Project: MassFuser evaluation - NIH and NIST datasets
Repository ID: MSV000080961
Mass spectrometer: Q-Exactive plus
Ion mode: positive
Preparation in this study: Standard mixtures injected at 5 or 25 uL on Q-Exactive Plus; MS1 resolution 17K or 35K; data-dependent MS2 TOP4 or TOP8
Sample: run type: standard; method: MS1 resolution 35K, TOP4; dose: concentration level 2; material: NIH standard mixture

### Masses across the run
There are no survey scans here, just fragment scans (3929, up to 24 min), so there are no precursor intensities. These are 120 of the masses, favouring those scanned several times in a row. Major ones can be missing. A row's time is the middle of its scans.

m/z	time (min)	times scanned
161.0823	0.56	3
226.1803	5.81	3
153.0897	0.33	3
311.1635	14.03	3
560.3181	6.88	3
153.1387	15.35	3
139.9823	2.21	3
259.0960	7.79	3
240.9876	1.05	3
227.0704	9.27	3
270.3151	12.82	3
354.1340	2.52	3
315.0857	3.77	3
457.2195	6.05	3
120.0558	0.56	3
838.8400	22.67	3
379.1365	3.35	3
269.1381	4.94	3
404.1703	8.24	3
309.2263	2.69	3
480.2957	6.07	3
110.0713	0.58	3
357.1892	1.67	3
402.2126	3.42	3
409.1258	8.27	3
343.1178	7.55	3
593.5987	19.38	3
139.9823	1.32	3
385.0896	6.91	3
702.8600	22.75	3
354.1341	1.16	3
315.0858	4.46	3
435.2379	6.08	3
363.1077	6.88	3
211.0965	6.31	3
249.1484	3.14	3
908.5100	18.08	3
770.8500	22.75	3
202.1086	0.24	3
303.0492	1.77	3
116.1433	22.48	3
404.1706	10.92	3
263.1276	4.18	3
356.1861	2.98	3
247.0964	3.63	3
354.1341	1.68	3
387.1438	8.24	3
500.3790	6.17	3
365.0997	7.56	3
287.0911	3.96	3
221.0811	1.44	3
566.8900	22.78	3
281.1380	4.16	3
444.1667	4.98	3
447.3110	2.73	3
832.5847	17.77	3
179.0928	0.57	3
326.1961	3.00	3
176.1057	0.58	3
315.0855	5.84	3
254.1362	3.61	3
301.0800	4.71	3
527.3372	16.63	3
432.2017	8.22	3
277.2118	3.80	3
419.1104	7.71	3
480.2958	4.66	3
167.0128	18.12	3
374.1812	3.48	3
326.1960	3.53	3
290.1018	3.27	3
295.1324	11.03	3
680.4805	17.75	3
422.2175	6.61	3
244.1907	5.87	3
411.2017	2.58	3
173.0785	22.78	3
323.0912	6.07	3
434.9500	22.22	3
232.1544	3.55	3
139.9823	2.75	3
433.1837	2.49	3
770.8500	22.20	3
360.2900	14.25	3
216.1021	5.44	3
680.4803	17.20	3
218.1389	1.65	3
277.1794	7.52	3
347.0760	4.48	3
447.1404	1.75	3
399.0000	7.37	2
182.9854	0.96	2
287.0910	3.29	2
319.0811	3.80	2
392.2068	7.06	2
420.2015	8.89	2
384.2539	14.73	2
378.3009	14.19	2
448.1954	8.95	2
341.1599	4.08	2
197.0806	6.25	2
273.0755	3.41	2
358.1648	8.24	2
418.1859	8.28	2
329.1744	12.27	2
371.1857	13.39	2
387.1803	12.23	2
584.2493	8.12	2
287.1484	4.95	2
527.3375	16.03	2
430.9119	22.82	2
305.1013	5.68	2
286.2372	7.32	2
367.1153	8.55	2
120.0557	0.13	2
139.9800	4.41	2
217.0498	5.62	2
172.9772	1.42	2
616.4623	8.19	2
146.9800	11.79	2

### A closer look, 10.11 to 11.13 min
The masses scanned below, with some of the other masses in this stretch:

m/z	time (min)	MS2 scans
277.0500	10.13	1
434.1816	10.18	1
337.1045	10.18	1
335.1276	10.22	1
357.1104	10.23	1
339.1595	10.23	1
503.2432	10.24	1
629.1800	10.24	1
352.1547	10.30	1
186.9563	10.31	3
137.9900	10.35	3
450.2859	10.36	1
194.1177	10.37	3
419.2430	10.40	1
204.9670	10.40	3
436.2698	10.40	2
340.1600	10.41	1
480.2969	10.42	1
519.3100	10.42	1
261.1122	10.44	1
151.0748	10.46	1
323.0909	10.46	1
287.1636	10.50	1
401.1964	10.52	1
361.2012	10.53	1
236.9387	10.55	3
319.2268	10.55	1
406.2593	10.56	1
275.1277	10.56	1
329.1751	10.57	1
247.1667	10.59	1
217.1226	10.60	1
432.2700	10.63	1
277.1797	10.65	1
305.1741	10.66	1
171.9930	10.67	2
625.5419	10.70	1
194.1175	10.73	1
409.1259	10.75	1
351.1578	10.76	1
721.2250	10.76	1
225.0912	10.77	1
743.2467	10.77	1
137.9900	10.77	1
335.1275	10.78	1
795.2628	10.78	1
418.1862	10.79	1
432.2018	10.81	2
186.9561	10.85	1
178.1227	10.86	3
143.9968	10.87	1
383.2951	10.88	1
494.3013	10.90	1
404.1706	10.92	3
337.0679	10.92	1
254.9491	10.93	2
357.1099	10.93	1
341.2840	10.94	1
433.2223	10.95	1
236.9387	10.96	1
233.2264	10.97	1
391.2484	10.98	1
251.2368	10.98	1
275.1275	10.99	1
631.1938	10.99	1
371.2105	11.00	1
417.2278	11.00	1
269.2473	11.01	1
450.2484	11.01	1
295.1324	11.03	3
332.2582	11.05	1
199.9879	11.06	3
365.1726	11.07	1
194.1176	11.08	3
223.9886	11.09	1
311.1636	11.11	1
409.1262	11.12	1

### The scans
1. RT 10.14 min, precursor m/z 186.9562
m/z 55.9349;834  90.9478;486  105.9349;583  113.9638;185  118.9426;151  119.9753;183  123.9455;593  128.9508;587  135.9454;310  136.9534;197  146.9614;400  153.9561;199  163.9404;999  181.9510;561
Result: Likely inorganic or metal-containing ion. Estimated probability 0.80.

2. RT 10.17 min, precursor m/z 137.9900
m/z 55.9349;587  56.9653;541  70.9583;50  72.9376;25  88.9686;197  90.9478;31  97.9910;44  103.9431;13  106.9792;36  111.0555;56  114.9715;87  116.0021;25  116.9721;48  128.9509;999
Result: Likely inorganic or metal-containing ion. Estimated probability 0.80.

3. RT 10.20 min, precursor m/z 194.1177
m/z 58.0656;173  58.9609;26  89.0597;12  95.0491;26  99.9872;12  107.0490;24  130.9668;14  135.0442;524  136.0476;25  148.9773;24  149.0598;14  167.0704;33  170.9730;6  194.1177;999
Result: [M]+ of C11H16NO2; best candidate, uncertain: (4-carboxyphenyl)methyl-trimethylazanium, C[N+](C)(C)Cc1ccc(C(=O)O)cc1. Estimated probability 0.56.
Peaks: 194.1177 C11H16NO2+ (precursor); 135.0442 C8H7O2+; 107.0490 C7H7O+; 95.0491 C6H7O+; 58.0656 C3H8N+
Candidates for C11H16NO2 [M]+, with the chance of each: (4-carboxyphenyl)methyl-trimethylazanium, C[N+](C)(C)Cc1ccc(C(=O)O)cc1 56%; (3-carboxyphenyl)methyl-trimethylazanium, C[N+](C)(C)Cc1cccc(C(=O)O)c1 6%; something else 38%

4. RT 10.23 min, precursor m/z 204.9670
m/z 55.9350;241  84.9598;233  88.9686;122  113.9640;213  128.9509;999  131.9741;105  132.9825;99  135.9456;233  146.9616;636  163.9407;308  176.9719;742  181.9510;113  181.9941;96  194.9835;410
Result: Likely inorganic or metal-containing ion. Estimated probability 0.80.

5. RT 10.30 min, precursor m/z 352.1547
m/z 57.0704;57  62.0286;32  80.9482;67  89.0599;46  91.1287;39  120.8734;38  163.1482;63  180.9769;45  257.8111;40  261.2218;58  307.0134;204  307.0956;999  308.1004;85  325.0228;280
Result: Ion formula probably C21H22NO4+. Estimated probability 0.72.
Peaks: 307.0956 C19H15O4+; 57.0704 C4H9+

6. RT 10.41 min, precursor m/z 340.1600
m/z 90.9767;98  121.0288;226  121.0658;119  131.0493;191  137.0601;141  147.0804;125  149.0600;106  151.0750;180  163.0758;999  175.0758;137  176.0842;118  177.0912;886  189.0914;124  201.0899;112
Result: Ranked ion formulas (unconfirmed): C13H26NO9+ 0.80. Assuming C13H26NO9+: fragment formulas: 189.0914 C12H13O2+, 177.0912 C11H13O2+, 175.0758 C11H11O2+, 163.0758 C10H11O2+, 151.0750 C9H11O2+, 149.0600 C9H9O2+, 147.0804 C10H11O+, 137.0601 C8H9O2+, 131.0493 C9H7O+, 121.0658 C8H9O+, 121.0288 C7H5O2+.

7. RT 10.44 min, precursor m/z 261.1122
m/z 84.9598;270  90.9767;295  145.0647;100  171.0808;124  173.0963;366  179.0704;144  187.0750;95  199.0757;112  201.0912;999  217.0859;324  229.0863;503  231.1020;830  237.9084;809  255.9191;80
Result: Losses from the precursor: CH2O to 231.1020, CH4O to 229.0863, C2H4O2 to 201.0912.

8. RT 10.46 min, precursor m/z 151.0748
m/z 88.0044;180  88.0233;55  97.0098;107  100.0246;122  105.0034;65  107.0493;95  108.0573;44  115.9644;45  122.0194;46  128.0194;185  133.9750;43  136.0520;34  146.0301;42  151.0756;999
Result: Ion formula probably C9H11O2+.

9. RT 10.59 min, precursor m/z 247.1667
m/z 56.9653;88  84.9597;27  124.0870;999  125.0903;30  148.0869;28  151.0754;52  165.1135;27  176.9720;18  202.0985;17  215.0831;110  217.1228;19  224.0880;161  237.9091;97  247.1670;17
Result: Ion formula probably C12H19N6+. This spectrum alone may not be enough to confirm it. Estimated probability 0.77.
Peaks: 247.1670 C12H19N6+ (precursor); 124.0870 C6H10N3+

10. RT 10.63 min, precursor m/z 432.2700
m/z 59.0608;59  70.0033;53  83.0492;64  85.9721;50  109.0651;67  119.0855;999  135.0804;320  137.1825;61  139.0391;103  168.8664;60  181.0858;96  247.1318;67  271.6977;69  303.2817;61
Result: By mass alone: 139.0391 C7H7O3+, 135.0804 C9H11O+, 119.0855 C9H11+, 109.0651 C7H9O+, 83.0492 C5H7O+, 59.0608 C2H7N2+. Ranked ion formulas (unconfirmed): C20H38N3O7+ 0.25.

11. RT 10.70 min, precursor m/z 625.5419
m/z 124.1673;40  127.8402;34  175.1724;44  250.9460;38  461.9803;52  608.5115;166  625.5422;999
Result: Likely inorganic or metal-containing ion. Estimated probability 0.65.

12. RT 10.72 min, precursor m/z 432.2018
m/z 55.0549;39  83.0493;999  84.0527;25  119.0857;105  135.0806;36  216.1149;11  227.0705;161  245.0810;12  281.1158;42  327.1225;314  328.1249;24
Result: [M+NH4]+ of C23H26O7; best candidate, uncertain: CC(C)=CC(=O)OC1C(OC(=O)C(C)C)c2c(ccc3ccc(=O)oc23)OC1(C)C. Estimated probability 0.56. Likely class: Coumarins and derivatives.
Peaks: 327.1225 C19H19O5+; 227.0705 C14H11O3+; 119.0857 C9H11+; 83.0493 C5H7O+
Candidates for C23H26O7 [M+NH4]+, with the chance of each: CC(C)=CC(=O)OC1C(OC(=O)C(C)C)c2c(ccc3ccc(=O)oc23)OC1(C)C 56%; CC(C)=CC(=O)OC1c2c(ccc3ccc(=O)oc23)OC(C)(C)C1OC(=O)C(C)C 4%; something else 40%

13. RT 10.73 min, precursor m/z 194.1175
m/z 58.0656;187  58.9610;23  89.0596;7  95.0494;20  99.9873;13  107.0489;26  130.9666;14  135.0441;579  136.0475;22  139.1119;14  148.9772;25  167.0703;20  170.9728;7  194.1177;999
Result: [M]+ of C11H16NO2; best candidate, uncertain: (4-carboxyphenyl)methyl-trimethylazanium, C[N+](C)(C)Cc1ccc(C(=O)O)cc1. Estimated probability 0.57.
Peaks: 194.1177 C11H16NO2+ (precursor); 135.0441 C8H7O2+; 107.0489 C7H7O+; 58.0656 C3H8N+
Candidates for C11H16NO2 [M]+, with the chance of each: (4-carboxyphenyl)methyl-trimethylazanium, C[N+](C)(C)Cc1ccc(C(=O)O)cc1 57%; (3-carboxyphenyl)methyl-trimethylazanium, C[N+](C)(C)Cc1cccc(C(=O)O)c1 6%; something else 37%

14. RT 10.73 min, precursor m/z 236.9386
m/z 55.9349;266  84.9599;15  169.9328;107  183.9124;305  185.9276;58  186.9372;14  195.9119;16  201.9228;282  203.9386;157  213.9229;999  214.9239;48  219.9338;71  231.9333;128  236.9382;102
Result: Likely inorganic or metal-containing ion. Estimated probability 0.80.

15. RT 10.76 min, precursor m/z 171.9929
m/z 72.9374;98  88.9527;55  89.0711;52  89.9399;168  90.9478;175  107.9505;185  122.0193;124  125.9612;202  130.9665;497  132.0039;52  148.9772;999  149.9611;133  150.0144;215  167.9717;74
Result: Likely inorganic or metal-containing ion. Estimated probability 0.80.

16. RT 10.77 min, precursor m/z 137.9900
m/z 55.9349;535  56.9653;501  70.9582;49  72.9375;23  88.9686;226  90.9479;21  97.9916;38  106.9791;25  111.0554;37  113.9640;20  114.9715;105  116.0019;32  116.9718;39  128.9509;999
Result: Likely inorganic or metal-containing ion. Estimated probability 0.80.

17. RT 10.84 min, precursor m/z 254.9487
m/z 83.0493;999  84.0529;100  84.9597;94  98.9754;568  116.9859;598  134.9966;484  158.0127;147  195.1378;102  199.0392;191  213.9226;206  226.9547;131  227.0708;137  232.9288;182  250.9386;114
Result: Likely inorganic or metal-containing ion. A better scan would help confirm this. Estimated probability 0.78.

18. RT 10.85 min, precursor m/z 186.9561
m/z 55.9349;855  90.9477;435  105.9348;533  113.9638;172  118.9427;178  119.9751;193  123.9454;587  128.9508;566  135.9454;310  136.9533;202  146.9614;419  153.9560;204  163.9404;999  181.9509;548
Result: Likely inorganic or metal-containing ion. Estimated probability 0.80.

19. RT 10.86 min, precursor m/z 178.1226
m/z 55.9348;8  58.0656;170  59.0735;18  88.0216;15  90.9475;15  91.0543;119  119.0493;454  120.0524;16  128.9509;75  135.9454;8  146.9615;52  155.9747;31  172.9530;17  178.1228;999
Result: Likely trimethyl(phenacyl)azanium, C[N+](C)(C)CC(=O)c1ccccc1 (C11H16NO, [M]+). A better scan would help confirm this. Estimated probability 0.72.
Peaks: 178.1228 C11H16NO+ (precursor); 119.0493 C8H7O+ from *CC(=O)c1ccccc1; 91.0543 C7H7+; 58.0656 C3H8N+ dimethyliminium
Candidates for C11H16NO [M]+, with the chance of each: trimethyl(phenacyl)azanium, C[N+](C)(C)CC(=O)c1ccccc1 72%; something else 28%

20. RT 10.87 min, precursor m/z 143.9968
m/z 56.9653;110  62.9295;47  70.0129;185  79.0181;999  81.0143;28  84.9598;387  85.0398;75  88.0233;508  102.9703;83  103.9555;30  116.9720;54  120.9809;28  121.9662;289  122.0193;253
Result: By mass alone: 79.0181 C5H3O+.

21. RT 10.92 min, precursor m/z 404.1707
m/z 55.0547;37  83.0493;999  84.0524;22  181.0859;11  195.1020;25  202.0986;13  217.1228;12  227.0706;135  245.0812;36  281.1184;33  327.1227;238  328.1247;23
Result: C21H26NO7+; most likely C21H22O7 as [M+NH4]+. No structure assigned. Estimated probability 0.99. Likely class: Coumarins and derivatives.
Peaks: 327.1227 C19H19O5+; 227.0706 C14H11O3+; 83.0493 C5H7O+

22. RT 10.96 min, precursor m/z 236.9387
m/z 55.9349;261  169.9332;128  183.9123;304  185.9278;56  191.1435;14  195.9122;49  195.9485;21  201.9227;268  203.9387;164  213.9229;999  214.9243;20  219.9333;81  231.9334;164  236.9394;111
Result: Likely inorganic or metal-containing ion. Estimated probability 0.80.

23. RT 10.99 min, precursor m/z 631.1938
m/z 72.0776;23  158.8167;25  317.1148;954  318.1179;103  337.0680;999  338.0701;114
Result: Ranked ion formulas (unconfirmed): C31H36O12P+ 0.25.

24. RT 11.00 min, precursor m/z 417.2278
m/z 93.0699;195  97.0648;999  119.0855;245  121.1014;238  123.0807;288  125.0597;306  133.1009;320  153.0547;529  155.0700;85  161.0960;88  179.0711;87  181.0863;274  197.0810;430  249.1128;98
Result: C24H33O6+; most likely C24H32O6 as [M+H]+. No structure assigned. Estimated probability 0.75.
Peaks: 249.1128 C14H17O4+; 197.0810 C10H13O4+; 181.0863 C10H13O3+; 179.0711 C10H11O3+; 161.0960 C11H13O+; 155.0700 C8H11O3+; 153.0547 C8H9O3+; 133.1009 C10H13+; 125.0597 C7H9O2+; 123.0807 C8H11O+; 121.1014 C9H13+; 119.0855 C9H11+; 97.0648 C6H9O+; 93.0699 C7H9+
Candidates, with the chance of each: Verrucosidin, COc1c(C)c(C2(C)OC2C(C)=CC(C)=CC2(C)OC(C)C3(C)OC23)oc(=O)c1C as [M+H]+ 14%; Penicyrone B, COc1c(C)c(C(C)(O)C=C(C)C(O)C(C)=CC2(C)OC(C)C3(C)OC23)oc(=O)c1C as [M+H-H2O]+ 12%; COc1c(C)c(C(C)=CC2(C)OC2C(C)=CC2(C)OC(C)C3(C)OC23)oc(=O)c1C as [M+H]+ (in silico) 4%; Verrucosidinol, COc1c(C)c(C(C)(O)C(O)C(C)=CC(C)=CC2(C)OC(C)C3(C)OC23)oc(=O)c1C as [M+H-H2O]+ 3%; something else 67%

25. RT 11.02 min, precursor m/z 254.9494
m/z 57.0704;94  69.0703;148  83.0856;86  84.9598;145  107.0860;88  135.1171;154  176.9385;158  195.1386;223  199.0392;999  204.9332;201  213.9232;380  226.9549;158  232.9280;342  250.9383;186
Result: Likely inorganic or metal-containing ion. A better scan would help confirm this. Estimated probability 0.78.

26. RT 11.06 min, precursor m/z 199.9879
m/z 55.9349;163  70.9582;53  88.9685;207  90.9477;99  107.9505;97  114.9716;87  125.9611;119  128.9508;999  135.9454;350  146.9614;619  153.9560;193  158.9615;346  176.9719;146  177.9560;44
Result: Likely inorganic or metal-containing ion. Estimated probability 0.80.

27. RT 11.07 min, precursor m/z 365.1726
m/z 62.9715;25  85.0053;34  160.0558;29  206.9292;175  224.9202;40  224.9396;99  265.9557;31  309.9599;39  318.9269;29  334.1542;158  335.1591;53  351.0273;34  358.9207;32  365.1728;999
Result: Ion formula probably C21H26NaO4+.

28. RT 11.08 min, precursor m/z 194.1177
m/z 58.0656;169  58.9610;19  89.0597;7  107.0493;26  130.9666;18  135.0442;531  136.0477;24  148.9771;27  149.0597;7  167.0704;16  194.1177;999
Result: [M]+ of C11H16NO2; best candidate, uncertain: (4-carboxyphenyl)methyl-trimethylazanium, C[N+](C)(C)Cc1ccc(C(=O)O)cc1. Estimated probability 0.57.
Peaks: 194.1177 C11H16NO2+ (precursor); 135.0442 C8H7O2+; 107.0493 C7H7O+; 58.0656 C3H8N+
Candidates for C11H16NO2 [M]+, with the chance of each: (4-carboxyphenyl)methyl-trimethylazanium, C[N+](C)(C)Cc1ccc(C(=O)O)cc1 57%; (3-carboxyphenyl)methyl-trimethylazanium, C[N+](C)(C)Cc1cccc(C(=O)O)c1 6%; something else 37%

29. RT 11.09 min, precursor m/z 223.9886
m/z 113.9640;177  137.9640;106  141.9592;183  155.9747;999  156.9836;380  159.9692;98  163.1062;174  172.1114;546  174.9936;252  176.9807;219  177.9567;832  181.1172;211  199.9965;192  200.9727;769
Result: Likely inorganic or metal-containing ion. Estimated probability 0.80.

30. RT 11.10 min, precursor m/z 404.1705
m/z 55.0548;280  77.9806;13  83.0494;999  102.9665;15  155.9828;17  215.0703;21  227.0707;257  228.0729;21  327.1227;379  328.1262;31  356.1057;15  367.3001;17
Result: C21H26NO7+; most likely C21H22O7 as [M+NH4]+. No structure assigned. Estimated probability 0.98. Likely class: Coumarins and derivatives.
Peaks: 327.1227 C19H19O5+; 227.0707 C14H11O3+; 83.0494 C5H7O+; 55.0548 C4H7+

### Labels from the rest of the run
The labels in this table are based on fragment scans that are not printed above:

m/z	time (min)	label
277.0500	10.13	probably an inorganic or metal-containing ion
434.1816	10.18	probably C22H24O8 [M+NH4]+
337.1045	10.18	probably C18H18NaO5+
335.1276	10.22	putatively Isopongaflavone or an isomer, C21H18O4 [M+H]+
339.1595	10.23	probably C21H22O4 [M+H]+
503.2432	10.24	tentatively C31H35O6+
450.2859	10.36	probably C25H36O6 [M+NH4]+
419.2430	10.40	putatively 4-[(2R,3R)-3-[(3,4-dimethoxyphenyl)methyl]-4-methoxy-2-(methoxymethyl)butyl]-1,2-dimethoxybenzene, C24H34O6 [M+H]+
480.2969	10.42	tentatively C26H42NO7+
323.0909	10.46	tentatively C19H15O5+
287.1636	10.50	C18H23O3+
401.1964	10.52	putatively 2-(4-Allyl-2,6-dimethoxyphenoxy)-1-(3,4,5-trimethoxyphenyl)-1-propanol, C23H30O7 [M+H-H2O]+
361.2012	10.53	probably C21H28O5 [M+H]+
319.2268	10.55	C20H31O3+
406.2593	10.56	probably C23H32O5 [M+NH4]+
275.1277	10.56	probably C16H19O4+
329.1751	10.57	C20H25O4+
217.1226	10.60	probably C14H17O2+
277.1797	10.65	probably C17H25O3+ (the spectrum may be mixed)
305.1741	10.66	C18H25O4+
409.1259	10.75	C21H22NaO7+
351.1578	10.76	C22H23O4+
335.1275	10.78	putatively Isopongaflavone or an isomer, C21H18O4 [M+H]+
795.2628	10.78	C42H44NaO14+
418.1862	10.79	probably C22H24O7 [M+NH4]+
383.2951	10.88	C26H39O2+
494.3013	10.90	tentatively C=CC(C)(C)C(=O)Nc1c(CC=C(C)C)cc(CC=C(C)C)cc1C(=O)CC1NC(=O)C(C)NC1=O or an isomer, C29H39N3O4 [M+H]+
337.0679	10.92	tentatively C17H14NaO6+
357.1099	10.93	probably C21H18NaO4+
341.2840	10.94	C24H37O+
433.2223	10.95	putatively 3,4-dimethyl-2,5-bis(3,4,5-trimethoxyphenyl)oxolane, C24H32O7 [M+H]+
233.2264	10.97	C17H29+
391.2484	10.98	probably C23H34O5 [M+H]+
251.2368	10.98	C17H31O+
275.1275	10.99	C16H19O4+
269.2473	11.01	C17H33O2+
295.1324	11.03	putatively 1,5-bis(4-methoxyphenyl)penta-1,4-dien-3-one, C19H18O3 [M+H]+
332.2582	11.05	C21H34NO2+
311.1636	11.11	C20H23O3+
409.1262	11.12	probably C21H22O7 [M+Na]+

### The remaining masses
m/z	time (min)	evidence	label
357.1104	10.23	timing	probably [M+Na]+ of the molecule that gives 335.1276 (putatively Isopongaflavone or an isomer)
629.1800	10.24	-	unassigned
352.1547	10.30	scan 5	tentatively C21H22NO4+
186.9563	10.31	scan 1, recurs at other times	probably an inorganic or metal-containing ion (perhaps background, or a peak's tail)
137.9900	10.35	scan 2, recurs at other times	probably an inorganic or metal-containing ion (perhaps background, or a peak's tail)
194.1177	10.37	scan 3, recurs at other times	tentatively (4-carboxyphenyl)methyl-trimethylazanium, C11H16NO2 [M]+, usually a lab contaminant (perhaps background, or a peak's tail)
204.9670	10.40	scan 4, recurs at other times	probably an inorganic or metal-containing ion (perhaps background, or a peak's tail)
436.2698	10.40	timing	probably [M+NH4]+ of the molecule that gives 419.2430 (C24H34O6)
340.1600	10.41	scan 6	unassigned
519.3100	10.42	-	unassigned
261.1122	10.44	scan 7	unassigned
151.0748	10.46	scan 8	tentatively C9H11O2+
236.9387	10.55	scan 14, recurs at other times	probably an inorganic or metal-containing ion (perhaps background, or a peak's tail)
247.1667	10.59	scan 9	tentatively C12H19N6+
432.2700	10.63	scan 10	unassigned
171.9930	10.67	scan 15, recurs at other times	probably an inorganic or metal-containing ion (perhaps background, or a peak's tail)
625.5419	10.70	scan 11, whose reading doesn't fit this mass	unassigned
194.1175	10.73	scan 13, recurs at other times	tentatively (4-carboxyphenyl)methyl-trimethylazanium, C11H16NO2 [M]+, usually a lab contaminant (perhaps background, or a peak's tail)
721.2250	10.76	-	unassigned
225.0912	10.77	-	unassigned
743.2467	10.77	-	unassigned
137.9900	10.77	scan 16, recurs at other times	probably an inorganic or metal-containing ion (perhaps background, or a peak's tail)
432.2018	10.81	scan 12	tentatively CC(C)=CC(=O)OC1C(OC(=O)C(C)C)c2c(ccc3ccc(=O)oc23)OC1(C)C, C23H26O7 [M+NH4]+
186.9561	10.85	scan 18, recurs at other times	probably an inorganic or metal-containing ion (perhaps background, or a peak's tail)
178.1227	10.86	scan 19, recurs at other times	likely trimethyl(phenacyl)azanium, C11H16NO [M]+ (perhaps background, or a peak's tail)
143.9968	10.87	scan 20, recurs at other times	unassigned (perhaps background, or a peak's tail)
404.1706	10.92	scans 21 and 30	probably C21H22O7 [M+NH4]+
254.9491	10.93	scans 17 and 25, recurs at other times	probably an inorganic or metal-containing ion (perhaps background, or a peak's tail)
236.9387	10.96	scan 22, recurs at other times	probably an inorganic or metal-containing ion (perhaps background, or a peak's tail)
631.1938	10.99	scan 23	unassigned
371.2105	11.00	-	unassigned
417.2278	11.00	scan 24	probably C24H32O6 [M+H]+
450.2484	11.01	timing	probably [M+NH4]+ of the molecule that gives 433.2223 (C24H32O7)
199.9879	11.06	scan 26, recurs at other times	probably an inorganic or metal-containing ion (perhaps background, or a peak's tail)
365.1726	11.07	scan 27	tentatively C21H26NaO4+
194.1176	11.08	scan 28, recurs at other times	tentatively (4-carboxyphenyl)methyl-trimethylazanium, C11H16NO2 [M]+, usually a lab contaminant (perhaps background, or a peak's tail)
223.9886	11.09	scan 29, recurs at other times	probably an inorganic or metal-containing ion (perhaps background, or a peak's tail)

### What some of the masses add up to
- At 10.22 min, 2 masses probably come from one molecule, putatively Isopongaflavone or an isomer (C21H18O4): 335.1276 [M+H]+ and 357.1104 [M+Na]+.
- At 10.40 min, 2 masses probably come from one molecule, putatively 4-[(2R,3R)-3-[(3,4-dimethoxyphenyl)methyl]-4-methoxy-2-(methoxymethyl)butyl]-1,2-dimethoxybenzene (C24H34O6): 419.2430 [M+H]+ and 436.2698 [M+NH4]+.
- At 10.95 min, 2 masses probably come from one molecule, putatively 3,4-dimethyl-2,5-bis(3,4,5-trimethoxyphenyl)oxolane (C24H32O7): 433.2223 [M+H]+ and 450.2484 [M+NH4]+.